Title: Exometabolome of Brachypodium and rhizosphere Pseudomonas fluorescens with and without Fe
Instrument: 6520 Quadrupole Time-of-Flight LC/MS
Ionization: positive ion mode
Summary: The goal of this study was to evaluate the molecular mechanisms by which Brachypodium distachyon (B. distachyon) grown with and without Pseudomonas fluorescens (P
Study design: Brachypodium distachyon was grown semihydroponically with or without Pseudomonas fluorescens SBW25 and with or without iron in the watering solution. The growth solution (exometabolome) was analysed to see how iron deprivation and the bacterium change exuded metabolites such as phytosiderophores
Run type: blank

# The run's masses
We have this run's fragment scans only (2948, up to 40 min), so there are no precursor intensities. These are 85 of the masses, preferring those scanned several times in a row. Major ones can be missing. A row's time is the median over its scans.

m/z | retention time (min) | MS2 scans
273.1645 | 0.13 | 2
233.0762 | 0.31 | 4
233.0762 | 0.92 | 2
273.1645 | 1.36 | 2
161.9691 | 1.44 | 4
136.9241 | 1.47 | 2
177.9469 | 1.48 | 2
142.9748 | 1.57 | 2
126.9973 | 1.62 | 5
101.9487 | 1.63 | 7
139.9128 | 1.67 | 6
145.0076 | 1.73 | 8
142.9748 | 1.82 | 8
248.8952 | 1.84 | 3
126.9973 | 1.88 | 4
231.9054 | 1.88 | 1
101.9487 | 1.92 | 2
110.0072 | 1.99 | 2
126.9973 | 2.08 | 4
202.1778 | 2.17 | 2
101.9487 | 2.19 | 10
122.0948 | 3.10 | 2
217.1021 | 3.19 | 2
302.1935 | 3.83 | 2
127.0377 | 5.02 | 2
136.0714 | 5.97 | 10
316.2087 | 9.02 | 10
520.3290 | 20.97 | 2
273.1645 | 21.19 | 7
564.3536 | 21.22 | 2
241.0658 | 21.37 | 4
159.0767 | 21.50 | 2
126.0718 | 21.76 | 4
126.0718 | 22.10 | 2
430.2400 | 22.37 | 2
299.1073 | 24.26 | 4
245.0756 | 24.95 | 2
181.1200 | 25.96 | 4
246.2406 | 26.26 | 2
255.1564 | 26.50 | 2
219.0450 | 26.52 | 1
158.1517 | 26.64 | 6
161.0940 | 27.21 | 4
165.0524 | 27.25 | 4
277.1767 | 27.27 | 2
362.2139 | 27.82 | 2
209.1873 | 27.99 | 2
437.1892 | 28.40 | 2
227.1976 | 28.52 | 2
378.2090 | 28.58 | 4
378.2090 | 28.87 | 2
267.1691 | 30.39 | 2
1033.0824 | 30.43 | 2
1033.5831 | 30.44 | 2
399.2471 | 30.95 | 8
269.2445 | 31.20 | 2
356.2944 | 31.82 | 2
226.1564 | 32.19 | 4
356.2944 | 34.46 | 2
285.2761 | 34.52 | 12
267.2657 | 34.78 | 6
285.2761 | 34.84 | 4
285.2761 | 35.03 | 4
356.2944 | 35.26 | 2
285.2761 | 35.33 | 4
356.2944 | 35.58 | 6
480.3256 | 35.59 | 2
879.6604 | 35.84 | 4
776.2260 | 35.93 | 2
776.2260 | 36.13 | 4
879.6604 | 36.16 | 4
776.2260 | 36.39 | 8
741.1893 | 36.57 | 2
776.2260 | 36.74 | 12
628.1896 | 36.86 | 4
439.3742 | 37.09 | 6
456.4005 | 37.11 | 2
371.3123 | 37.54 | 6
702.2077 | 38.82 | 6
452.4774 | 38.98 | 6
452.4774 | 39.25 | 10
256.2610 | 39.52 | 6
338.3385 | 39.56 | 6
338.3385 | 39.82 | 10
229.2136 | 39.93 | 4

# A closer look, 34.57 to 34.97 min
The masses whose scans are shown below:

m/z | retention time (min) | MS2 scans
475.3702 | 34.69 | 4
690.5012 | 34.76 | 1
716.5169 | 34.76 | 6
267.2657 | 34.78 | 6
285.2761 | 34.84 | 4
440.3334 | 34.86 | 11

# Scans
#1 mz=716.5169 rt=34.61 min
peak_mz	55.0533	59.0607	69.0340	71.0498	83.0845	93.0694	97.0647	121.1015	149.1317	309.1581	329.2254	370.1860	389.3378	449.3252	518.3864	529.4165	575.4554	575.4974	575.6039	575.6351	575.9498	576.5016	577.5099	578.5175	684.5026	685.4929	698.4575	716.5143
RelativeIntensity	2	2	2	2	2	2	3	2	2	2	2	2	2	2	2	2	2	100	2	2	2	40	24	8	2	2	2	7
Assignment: Fragments are those of a phosphatidylethanolamine. Mass fits PE 34:2, C39H74NO8P, as [M+H]+.
Fragment ions: 575.4974: C37H67O4+ (C2H8NO4P lost); 716.5143: C39H75NO8P+ precursor

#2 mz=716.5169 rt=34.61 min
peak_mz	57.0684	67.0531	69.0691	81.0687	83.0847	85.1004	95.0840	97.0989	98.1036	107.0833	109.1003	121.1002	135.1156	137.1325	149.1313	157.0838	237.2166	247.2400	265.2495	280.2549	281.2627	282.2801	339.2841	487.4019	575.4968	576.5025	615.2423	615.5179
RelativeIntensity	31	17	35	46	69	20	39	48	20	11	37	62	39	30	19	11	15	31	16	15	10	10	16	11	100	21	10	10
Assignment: [M+H]+ of PE 34:2, C39H74NO8P (rule-based lipid annotation).
Fragment ions: 57.0684: C4H9+; 67.0531: C5H7+; 69.0691: C5H9+; 81.0687: C6H9+; 83.0847: C6H11+; 85.1004: C6H13+; 95.0840: C7H11+; 109.1003: C8H13+; 121.1002: C9H13+; 135.1156: C10H15+; 149.1313: C11H17+; 157.0838: C8H13O3+; 247.2400: C18H31+; 265.2495: C18H33O+; 575.4968: C37H67O4+ (C2H8NO4P lost)

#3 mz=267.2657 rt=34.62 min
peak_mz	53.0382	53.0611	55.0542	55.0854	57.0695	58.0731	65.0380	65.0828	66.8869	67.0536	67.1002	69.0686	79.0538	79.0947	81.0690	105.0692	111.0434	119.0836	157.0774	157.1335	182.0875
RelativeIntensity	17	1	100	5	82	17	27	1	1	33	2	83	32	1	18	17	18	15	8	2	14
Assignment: The ion is C18H35O+. Confidence 1.00.
Fragment ions: 53.0382: C4H5+; 55.0542: C4H7+; 57.0695: C4H9+; 65.0380: C5H5+; 67.0536: C5H7+; 69.0686: C5H9+ (C13H26O lost); 79.0538: C6H7+; 81.0690: C6H9+ (C12H26O lost)

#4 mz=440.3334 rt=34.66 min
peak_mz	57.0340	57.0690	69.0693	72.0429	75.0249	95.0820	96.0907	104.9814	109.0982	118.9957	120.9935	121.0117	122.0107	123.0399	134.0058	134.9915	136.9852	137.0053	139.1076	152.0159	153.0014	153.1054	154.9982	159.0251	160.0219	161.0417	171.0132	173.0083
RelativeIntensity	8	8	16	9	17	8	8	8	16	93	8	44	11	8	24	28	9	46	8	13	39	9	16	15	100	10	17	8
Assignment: Fragments with one fitting formula: 72.0429 C3H6NO+, 69.0693 C5H9+, 57.0690 C4H9+, 57.0340 C3H5O+.

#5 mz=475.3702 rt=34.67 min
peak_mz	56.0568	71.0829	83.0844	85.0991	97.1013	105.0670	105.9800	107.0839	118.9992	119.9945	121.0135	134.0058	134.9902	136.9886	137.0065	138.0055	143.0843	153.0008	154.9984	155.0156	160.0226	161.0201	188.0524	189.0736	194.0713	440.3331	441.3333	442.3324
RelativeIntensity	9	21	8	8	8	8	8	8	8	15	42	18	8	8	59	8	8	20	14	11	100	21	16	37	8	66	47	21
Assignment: Mass differences fit H2O + NH3 to 440.3331. Fragments with one fitting formula: 143.0843 C11H11+, 107.0839 C8H11+, 97.1013 C7H13+, 83.0844 C6H11+.

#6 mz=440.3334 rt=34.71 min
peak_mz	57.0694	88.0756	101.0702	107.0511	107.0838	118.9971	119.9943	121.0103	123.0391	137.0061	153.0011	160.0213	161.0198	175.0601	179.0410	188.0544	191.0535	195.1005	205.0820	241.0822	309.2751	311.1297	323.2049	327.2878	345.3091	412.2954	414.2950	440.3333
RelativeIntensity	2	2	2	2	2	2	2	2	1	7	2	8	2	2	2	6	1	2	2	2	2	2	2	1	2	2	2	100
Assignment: Fragments with one fitting formula: 101.0702 C4H9N2O+, 88.0756 C4H10NO+, 57.0694 C4H9+.

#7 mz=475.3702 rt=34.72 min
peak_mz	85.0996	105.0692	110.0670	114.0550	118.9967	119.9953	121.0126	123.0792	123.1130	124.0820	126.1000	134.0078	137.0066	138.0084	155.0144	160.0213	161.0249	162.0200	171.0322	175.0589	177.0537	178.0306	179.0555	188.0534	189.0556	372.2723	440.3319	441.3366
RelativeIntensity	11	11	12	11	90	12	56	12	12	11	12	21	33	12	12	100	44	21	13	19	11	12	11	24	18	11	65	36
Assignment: Mass differences fit H2O + NH3 to 440.3319. Fragments with one fitting formula: 114.0550 C5H8NO2+, 105.0692 C8H9+, 85.0996 C6H13+.

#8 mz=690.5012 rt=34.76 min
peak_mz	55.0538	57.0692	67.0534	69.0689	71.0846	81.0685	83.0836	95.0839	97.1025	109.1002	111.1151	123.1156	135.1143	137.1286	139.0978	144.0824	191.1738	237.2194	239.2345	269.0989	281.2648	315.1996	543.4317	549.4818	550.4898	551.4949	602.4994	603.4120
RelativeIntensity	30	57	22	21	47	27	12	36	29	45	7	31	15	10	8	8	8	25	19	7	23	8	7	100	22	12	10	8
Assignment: PE 32:1, C37H72NO8P, [M+H]+; phosphatidylethanolamine by its class-specific fragments. Sum composition; the individual chains are not resolved.
Fragment ions: 55.0538: C4H7+; 57.0692: C4H9+; 67.0534: C5H7+; 69.0689: C5H9+; 71.0846: C5H11+; 81.0685: C6H9+; 95.0839: C7H11+; 109.1002: C8H13+; 111.1151: C8H15+; 123.1156: C9H15+; 237.2194: C16H29O+; 239.2345: C16H31O+; 549.4818: C35H65O4+ (C2H8NO4P lost); 550.4898: C31H69NO4P+ (C6H4O4 lost)

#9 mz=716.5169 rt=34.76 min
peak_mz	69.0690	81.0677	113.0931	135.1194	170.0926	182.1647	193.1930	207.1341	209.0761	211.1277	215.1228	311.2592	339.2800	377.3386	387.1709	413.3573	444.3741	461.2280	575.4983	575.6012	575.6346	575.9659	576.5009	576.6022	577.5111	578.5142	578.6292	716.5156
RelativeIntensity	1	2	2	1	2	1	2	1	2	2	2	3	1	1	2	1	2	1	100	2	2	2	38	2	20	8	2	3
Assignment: [M+H]+ of PE 34:2, C39H74NO8P (rule-based lipid annotation).
Fragment ions: 575.4983: C37H67O4+ (C2H8NO4P lost); 577.5111: C37H69O4+ (C2H6NO4P lost); 716.5156: C39H75NO8P+ precursor

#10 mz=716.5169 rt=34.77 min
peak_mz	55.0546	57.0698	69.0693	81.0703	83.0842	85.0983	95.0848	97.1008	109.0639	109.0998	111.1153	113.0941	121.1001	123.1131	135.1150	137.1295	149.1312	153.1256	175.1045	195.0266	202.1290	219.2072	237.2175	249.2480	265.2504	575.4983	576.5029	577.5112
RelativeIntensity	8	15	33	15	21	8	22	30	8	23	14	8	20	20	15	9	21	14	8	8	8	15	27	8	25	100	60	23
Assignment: Level 3: PE 34:2 | C39H74NO8P | [M+H]+.
Fragment ions: 55.0546: C4H7+; 57.0698: C4H9+; 69.0693: C5H9+; 83.0842: C6H11+; 95.0848: C7H11+; 97.1008: C7H13+; 109.0639: C7H9O+; 109.0998: C8H13+; 111.1153: C8H15+; 113.0941: C7H13O+; 121.1001: C9H13+; 135.1150: C10H15+; 149.1312: C11H17+; 153.1256: C10H17O+; 195.0266: C9H7O5+; 265.2504: C18H33O+; 575.4983: C37H67O4+ (C2H8NO4P lost); 576.5029: C33H71NO4P+ (C6H4O4 lost); 577.5112: C37H69O4+ (C2H6NO4P lost)

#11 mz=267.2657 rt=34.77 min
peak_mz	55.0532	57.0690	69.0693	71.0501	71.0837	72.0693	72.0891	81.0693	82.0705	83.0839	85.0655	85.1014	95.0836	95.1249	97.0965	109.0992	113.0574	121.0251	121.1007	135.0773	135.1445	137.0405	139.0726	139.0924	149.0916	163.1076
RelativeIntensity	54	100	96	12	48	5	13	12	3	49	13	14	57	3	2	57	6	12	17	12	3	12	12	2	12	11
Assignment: Likely formula C18H34O ([M+H]+, ion C18H35O+). Confidence 0.78.
Fragment ions: 55.0532: C4H7+; 57.0690: C4H9+; 69.0693: C5H9+ (C13H26O lost); 81.0693: C6H9+ (C12H26O lost); 83.0839: C6H11+ (C12H24O lost); 85.1014: C6H13+ (C12H22O lost); 109.0992: C8H13+ (C10H22O lost); 121.1007: C9H13+

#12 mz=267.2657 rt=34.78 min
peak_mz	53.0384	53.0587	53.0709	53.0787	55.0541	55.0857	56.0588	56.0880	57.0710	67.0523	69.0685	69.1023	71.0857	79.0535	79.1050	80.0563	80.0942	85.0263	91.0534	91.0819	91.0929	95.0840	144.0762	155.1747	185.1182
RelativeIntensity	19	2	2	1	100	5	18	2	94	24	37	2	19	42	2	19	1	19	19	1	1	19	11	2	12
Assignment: The ion is C18H35O+. This scan alone may not settle the call. Confidence 0.94.
Fragment ions: 53.0384: C4H5+; 55.0541: C4H7+; 69.0685: C5H9+ (C13H26O lost); 71.0857: C5H11+ (C13H24O lost); 79.0535: C6H7+; 95.0840: C7H11+ (C11H24O lost)
Possible structures for C18H34O [M+H]+ (probability): octadecenal, CCCCCCCCC=CCCCCCCCC=O, p=0.05; not listed, p=0.95

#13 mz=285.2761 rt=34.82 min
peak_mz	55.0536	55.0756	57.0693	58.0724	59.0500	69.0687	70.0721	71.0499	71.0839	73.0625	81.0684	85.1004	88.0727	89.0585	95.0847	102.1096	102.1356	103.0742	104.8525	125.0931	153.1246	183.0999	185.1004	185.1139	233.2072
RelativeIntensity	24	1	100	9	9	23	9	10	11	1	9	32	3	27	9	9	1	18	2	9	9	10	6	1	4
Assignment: Likely stearic acid, CCCCCCCCCCCCCCCCCC(=O)O or a close isomer (C18H36O2, [M+H]+). Confidence 0.79. Class: Fatty Acyls.
Fragment ions: 55.0536: C4H7+; 57.0693: C4H9+; 69.0687: C5H9+; 71.0839: C5H11+; 81.0684: C6H9+; 85.1004: C6H13+; 95.0847: C7H11+; 103.0742: C5H11O2+ (C13H26 lost)
Possible structures for C18H36O2 [M+H]+ (probability): stearic acid, CCCCCCCCCCCCCCCCCC(=O)O, p=0.49; ethyl hexadecanoate, CCCCCCCCCCCCCCCC(=O)OCC, p=0.06; not listed, p=0.45

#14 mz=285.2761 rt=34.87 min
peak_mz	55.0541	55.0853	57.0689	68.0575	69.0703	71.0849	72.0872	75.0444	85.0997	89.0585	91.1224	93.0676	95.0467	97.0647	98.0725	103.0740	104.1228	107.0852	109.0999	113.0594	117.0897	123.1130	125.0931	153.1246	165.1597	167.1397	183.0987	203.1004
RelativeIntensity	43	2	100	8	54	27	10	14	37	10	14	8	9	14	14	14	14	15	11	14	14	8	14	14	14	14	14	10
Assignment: Likely stearic acid, CCCCCCCCCCCCCCCCCC(=O)O or a close isomer (C18H36O2, [M+H]+). Confidence 0.80. Class: Fatty Acyls.
Fragment ions: 55.0541: C4H7+; 57.0689: C4H9+; 69.0703: C5H9+; 71.0849: C5H11+; 75.0444: C3H7O2+; 85.0997: C6H13+; 97.0647: C6H9O+; 103.0740: C5H11O2+ (C13H26 lost); 107.0852: C8H11+; 109.0999: C8H13+; 117.0897: C6H13O2+ (C12H24 lost)
Possible structures for C18H36O2 [M+H]+ (probability): stearic acid, CCCCCCCCCCCCCCCCCC(=O)O, p=0.29; 2,4,6,8-tetramethyltetradecanoic acid, CCCCCCC(C)CC(C)CC(C)CC(C)C(=O)O, p=0.04; not listed, p=0.67

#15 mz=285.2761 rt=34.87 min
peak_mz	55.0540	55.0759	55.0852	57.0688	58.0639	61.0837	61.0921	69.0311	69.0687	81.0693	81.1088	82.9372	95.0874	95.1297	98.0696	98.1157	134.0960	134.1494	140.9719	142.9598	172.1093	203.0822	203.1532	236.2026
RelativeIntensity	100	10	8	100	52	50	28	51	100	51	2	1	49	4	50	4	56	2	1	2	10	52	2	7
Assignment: Likely formula C18H36O2 ([M+H]+, ion C18H37O2+). Some main peaks are unassigned, so the spectrum may be mixed.

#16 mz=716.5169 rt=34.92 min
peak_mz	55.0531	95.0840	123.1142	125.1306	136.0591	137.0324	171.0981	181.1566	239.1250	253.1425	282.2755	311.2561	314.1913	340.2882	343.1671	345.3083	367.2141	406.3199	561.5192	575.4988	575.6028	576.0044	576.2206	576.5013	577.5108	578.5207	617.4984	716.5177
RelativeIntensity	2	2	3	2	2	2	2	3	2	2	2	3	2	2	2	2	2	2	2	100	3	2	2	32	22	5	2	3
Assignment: [M+H]+ of PE 34:2, C39H74NO8P (rule-based lipid annotation).
Fragment ions: 575.4988: C37H67O4+ (C2H8NO4P lost); 577.5108: C37H69O4+ (C2H6NO4P lost); 716.5177: C39H75NO8P+ precursor

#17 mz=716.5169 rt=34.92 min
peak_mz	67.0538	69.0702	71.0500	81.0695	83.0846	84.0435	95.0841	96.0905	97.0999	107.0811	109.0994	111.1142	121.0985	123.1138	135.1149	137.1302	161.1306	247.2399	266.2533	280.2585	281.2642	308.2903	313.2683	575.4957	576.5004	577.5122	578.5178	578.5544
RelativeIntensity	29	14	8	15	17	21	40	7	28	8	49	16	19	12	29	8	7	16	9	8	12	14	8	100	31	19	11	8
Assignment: PE 34:2, C39H74NO8P, [M+H]+; phosphatidylethanolamine by its class-specific fragments. Sum composition; the individual chains are not resolved.
Fragment ions: 67.0538: C5H7+; 69.0702: C5H9+; 81.0695: C6H9+; 83.0846: C6H11+; 84.0435: C4H6NO+; 95.0841: C7H11+; 97.0999: C7H13+; 109.0994: C8H13+; 135.1149: C10H15+; 161.1306: C12H17+; 247.2399: C18H31+; 308.2903: C20H38NO+; 575.4957: C37H67O4+ (C2H8NO4P lost); 577.5122: C37H69O4+ (C2H6NO4P lost)

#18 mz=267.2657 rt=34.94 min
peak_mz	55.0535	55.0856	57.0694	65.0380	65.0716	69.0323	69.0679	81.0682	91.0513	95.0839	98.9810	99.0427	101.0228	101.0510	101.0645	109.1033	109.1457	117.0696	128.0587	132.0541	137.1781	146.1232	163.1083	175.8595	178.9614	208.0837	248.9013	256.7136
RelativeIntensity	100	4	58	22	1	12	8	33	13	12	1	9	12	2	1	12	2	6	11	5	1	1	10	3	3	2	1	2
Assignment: The ion is C18H35O+. Confidence 0.99.
Fragment ions: 55.0535: C4H7+; 57.0694: C4H9+; 65.0380: C5H5+; 69.0323: C4H5O+ (C14H30 lost); 81.0682: C6H9+ (C12H26O lost); 95.0839: C7H11+ (C11H24O lost)
Possible structures for C18H34O [M+H]+ (probability): octadecenal, CCCCCCCCC=CCCCCCCCC=O, p=0.06; not listed, p=0.94

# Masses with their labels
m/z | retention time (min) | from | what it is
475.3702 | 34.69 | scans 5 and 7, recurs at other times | unassigned (perhaps background, or a peak's tail)
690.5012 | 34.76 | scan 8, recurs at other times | PE 32:1, C37H72NO8P [M+H]+ (perhaps background, or a peak's tail)
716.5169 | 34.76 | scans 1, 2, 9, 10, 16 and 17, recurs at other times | PE 34:2, C39H74NO8P [M+H]+ (perhaps background, or a peak's tail)
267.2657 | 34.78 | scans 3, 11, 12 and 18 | probably C18H34O [M+H]+
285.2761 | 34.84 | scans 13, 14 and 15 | likely stearic acid or an isomer, C18H36O2 [M+H]+
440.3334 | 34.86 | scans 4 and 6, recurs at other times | unassigned (perhaps background, or a peak's tail)